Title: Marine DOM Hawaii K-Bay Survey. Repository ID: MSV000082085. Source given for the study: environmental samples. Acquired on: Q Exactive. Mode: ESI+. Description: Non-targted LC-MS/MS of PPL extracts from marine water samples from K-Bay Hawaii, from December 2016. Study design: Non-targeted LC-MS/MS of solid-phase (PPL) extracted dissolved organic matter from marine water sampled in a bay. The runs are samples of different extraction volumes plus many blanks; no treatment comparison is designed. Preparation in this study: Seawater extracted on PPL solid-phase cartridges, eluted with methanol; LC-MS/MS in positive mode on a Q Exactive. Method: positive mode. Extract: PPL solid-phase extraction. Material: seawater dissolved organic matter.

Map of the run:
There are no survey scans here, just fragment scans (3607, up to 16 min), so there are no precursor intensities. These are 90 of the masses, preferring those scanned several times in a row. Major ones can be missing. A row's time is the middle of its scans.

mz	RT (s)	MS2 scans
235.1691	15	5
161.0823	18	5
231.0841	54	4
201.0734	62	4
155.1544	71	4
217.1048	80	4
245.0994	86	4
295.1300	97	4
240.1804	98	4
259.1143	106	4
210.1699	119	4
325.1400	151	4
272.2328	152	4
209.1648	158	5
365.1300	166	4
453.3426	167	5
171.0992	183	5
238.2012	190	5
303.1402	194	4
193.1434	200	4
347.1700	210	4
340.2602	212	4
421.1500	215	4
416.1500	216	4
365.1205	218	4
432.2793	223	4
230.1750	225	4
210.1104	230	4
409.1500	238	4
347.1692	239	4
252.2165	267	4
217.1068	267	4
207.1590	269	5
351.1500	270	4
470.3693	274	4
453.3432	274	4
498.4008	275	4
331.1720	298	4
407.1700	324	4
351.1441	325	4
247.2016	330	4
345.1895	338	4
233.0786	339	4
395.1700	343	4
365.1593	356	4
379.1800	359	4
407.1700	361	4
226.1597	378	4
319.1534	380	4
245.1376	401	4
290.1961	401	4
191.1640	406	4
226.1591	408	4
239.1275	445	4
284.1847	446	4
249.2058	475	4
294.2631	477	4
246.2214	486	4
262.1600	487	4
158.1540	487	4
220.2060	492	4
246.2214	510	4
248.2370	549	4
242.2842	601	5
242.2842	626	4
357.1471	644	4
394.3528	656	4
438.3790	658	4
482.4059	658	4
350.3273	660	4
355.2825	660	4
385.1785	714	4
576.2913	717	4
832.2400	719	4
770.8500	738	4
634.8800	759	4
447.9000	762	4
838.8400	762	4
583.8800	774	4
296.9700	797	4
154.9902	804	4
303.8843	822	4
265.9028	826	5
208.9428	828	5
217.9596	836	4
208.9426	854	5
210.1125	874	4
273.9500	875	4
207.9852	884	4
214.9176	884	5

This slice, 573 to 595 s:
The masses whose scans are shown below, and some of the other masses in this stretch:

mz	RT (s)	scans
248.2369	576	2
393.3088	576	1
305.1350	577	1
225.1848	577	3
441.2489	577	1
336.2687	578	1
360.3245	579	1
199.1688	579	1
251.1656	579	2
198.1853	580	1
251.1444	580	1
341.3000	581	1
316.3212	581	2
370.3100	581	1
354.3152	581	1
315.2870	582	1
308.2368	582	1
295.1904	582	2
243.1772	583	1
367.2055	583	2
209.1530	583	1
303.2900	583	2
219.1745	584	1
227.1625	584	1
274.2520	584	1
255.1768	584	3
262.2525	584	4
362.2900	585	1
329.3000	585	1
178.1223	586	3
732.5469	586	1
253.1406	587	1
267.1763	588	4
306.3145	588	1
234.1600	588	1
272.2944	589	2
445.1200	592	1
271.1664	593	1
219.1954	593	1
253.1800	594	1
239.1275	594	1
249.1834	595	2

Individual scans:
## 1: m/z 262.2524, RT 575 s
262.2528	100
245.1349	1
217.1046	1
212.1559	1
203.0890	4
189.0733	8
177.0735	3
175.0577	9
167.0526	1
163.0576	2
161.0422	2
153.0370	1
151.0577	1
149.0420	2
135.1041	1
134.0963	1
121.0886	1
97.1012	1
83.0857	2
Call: Small ions: 134.0963 C9H12N+, 97.1012 C7H13+, 83.0857 C6H11+. No confident formula. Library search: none.

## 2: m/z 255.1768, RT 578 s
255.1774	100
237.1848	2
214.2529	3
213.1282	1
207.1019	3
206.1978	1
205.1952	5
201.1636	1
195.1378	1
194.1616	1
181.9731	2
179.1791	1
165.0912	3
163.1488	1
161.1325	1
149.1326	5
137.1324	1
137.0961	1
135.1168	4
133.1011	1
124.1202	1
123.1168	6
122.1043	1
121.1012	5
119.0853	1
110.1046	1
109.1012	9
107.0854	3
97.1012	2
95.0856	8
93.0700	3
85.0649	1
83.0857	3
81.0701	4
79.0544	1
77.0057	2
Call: Ion formula probably C15H27OS+. Estimated probability 0.76.

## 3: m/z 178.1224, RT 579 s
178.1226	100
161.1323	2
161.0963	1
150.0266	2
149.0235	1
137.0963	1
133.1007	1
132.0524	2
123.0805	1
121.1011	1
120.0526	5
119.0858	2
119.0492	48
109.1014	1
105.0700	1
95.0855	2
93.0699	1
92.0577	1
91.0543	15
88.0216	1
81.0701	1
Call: Fragment formulas: 119.0492 C8H7O+, 95.0855 C7H11+, 91.0543 C7H7+. Ion formula C11H16NO+; adduct and structure open. Estimated probability 1.00.

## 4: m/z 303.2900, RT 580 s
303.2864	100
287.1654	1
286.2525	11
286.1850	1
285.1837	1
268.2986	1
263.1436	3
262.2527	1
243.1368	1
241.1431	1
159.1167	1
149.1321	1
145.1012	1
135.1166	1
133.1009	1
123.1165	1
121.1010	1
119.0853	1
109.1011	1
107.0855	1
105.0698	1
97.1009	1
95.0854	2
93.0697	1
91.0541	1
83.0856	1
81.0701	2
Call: Small ions: 97.1009 C7H13+, 95.0854 C7H11+, 91.0541 C7H7+, 83.0856 C6H11+, 81.0701 C6H9+. No confident formula. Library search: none.

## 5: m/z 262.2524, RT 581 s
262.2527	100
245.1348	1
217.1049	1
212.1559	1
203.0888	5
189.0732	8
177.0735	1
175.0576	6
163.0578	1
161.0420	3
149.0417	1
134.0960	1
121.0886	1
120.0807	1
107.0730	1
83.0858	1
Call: Small ions: 134.0960 C9H12N+, 120.0807 C8H10N+, 83.0858 C6H11+. No confident formula. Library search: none.

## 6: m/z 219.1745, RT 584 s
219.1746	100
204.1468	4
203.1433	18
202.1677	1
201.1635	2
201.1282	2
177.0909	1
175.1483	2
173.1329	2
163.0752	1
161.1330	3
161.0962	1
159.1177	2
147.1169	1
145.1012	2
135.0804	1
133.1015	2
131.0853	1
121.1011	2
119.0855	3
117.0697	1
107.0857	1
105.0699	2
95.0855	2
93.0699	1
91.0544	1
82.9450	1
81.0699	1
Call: Ion formula C15H23O+; adduct and structure open. Estimated probability 1.00.

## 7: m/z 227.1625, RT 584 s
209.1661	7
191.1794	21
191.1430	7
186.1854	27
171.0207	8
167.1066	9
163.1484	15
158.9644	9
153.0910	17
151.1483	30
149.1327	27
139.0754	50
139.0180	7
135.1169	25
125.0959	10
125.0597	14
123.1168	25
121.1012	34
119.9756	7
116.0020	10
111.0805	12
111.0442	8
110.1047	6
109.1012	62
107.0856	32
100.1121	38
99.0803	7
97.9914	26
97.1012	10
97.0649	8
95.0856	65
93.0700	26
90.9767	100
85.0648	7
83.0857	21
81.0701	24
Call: Peaks explained: 139.0754 C8H11O2+, 109.1012 C8H13+, 95.0856 C7H11+. Ion formula probably C13H23O3+. Estimated probability 0.85.

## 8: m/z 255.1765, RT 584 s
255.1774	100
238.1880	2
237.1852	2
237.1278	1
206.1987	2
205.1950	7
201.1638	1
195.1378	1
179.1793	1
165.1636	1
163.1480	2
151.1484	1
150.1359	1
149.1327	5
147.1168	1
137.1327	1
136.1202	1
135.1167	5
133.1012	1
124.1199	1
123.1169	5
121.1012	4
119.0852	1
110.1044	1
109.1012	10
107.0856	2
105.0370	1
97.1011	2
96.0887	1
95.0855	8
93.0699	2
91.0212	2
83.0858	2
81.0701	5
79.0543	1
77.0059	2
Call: Ion formula probably C15H27OS+. Estimated probability 0.76.

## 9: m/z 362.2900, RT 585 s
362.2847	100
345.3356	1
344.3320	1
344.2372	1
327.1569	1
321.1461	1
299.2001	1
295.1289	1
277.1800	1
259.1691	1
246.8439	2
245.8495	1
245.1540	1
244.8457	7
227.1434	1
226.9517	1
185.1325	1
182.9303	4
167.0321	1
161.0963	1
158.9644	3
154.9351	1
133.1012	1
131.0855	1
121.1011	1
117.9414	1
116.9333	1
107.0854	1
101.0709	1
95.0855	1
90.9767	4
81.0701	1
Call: Small ions: 121.1011 C9H13+, 107.0854 C8H11+, 101.0709 C4H9N2O+, 95.0855 C7H11+, 81.0701 C6H9+. No confident formula. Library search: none.

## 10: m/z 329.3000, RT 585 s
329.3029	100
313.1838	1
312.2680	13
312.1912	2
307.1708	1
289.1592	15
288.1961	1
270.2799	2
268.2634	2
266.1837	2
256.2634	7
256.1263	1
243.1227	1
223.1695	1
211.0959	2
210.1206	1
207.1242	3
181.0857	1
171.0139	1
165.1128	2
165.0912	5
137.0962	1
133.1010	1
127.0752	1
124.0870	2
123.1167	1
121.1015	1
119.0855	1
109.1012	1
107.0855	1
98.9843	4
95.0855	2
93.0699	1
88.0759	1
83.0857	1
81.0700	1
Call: Small ions: 121.1015 C9H13+, 109.1012 C8H13+, 107.0855 C8H11+, 95.0855 C7H11+, 88.0759 C4H10NO+. No confident formula. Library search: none.

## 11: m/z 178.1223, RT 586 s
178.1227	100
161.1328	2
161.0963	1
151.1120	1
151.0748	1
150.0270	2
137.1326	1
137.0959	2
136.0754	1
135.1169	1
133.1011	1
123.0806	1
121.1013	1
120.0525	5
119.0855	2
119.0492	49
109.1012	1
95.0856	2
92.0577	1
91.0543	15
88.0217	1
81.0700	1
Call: Ion formula C11H16NO+; adduct and structure open. Estimated probability 1.00.

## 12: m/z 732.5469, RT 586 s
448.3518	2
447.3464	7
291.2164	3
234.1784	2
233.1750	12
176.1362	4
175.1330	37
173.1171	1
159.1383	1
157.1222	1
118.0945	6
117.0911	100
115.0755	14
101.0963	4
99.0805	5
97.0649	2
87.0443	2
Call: Fragment formulas: 233.1750 C12H25O4+, 175.1330 C9H19O3+, 117.0911 C6H13O2+, 115.0755 C6H11O2+, 99.0805 C6H11O+. Tentatively PPG (12), CC(O)COC(C)COC(C)COC(C)COC(C)COC(C)COC(C)COC(C)COC(C)COC(C)COC(C)COC(C)CO (C36H74O13, [M+NH4]+). Estimated probability 0.68.
Ranked candidates for C36H74O13 [M+NH4]+: 0.68 PPG (12), CC(O)COC(C)COC(C)COC(C)COC(C)COC(C)COC(C)COC(C)COC(C)COC(C)COC(C)COC(C)CO; 0.05 OCCCOCCCOCCCOCCCOCCCOCCCOCCCOCCCOCCCOCCCOCCCOCCCO; 0.27 other

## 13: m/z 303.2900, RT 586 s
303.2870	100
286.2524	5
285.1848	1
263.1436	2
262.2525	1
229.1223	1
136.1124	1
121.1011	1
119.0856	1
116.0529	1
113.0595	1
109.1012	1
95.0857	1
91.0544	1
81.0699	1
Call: Small ions: 95.0857 C7H11+, 91.0544 C7H7+, 81.0699 C6H9+. Possible markers: 91.0544 (benzyl or tropylium). No confident formula. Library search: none.

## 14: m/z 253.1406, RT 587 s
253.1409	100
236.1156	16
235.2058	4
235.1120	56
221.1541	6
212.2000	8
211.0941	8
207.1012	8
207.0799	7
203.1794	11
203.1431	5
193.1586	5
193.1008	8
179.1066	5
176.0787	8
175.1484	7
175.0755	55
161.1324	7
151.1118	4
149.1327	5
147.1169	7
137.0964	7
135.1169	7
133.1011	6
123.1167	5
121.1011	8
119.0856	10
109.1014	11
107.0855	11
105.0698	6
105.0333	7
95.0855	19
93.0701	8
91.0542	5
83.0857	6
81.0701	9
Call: Losses from the precursor: C3H6 to 211.0941. Assigned ions: 109.1014 C8H13+, 107.0855 C8H11+, 95.0855 C7H11+. C12H22NaO4+; most likely C12H22O4 as [M+Na]+. No structure assigned.

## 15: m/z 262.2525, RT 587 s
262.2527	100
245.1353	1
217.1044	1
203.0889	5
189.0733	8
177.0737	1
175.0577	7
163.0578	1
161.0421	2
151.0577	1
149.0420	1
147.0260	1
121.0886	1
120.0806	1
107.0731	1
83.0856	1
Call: Small ions: 120.0806 C8H10N+, 83.0856 C6H11+. No confident formula. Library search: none.

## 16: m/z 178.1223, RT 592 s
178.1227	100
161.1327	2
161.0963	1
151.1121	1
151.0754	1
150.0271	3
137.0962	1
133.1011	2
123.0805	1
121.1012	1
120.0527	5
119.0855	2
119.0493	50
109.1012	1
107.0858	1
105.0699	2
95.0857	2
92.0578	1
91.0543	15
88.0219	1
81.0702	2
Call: Ion formula C11H16NO+; adduct and structure open. Estimated probability 1.00.

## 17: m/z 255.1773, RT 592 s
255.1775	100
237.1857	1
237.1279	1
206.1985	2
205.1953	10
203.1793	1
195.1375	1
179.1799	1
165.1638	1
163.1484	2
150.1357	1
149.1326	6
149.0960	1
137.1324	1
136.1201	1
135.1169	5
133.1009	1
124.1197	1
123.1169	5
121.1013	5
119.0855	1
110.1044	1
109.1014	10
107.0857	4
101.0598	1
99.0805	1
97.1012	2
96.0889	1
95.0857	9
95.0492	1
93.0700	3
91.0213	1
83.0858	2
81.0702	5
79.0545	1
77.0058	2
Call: Ion formula probably C15H27OS+. Estimated probability 0.76.

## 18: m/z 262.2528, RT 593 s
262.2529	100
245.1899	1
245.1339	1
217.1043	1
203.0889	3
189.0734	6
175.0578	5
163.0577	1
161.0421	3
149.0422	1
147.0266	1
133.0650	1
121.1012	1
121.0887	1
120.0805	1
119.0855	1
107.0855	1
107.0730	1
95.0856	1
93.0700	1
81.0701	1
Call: Ion formula probably C18H32N+. Another ion of the same compound would help confirm this.

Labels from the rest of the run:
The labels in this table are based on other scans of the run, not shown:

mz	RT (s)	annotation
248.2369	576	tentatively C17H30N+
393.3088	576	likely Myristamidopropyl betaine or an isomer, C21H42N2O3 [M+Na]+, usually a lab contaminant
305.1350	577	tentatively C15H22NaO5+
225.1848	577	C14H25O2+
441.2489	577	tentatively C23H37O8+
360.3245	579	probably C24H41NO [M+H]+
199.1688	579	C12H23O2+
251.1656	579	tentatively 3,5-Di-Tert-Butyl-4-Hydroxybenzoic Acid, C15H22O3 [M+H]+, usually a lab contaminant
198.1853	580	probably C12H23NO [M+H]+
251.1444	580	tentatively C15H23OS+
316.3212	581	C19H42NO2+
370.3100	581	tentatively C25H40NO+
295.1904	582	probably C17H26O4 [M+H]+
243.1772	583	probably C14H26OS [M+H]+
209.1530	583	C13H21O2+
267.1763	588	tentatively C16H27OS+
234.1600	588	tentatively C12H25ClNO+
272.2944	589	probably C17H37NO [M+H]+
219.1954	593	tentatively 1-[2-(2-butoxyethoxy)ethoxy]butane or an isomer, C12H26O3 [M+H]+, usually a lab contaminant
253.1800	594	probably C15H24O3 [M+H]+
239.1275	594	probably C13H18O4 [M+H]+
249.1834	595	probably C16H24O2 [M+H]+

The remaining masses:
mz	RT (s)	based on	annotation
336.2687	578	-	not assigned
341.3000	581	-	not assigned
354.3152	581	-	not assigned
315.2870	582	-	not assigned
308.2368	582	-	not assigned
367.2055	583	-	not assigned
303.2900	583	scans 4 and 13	not assigned
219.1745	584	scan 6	C15H23O+
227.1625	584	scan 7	tentatively C13H23O3+
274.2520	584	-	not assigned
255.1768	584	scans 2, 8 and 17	tentatively C15H27OS+
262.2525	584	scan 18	tentatively C18H32N+
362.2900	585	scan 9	not assigned
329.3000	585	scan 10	not assigned
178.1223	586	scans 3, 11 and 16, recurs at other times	C11H16NO+ (perhaps background, or a peak's tail)
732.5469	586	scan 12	tentatively PPG (12), C36H74O13 [M+NH4]+, usually a lab contaminant
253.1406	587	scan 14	probably C12H22O4 [M+Na]+
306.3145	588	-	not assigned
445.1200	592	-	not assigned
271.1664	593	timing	probably [M+Na]+ of the molecule that gives 249.1834 (C16H24O2)

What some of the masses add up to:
- At 595 s, 2 masses probably come from one molecule, C16H24O2: 249.1834 [M+H]+ and 271.1664 [M+Na]+.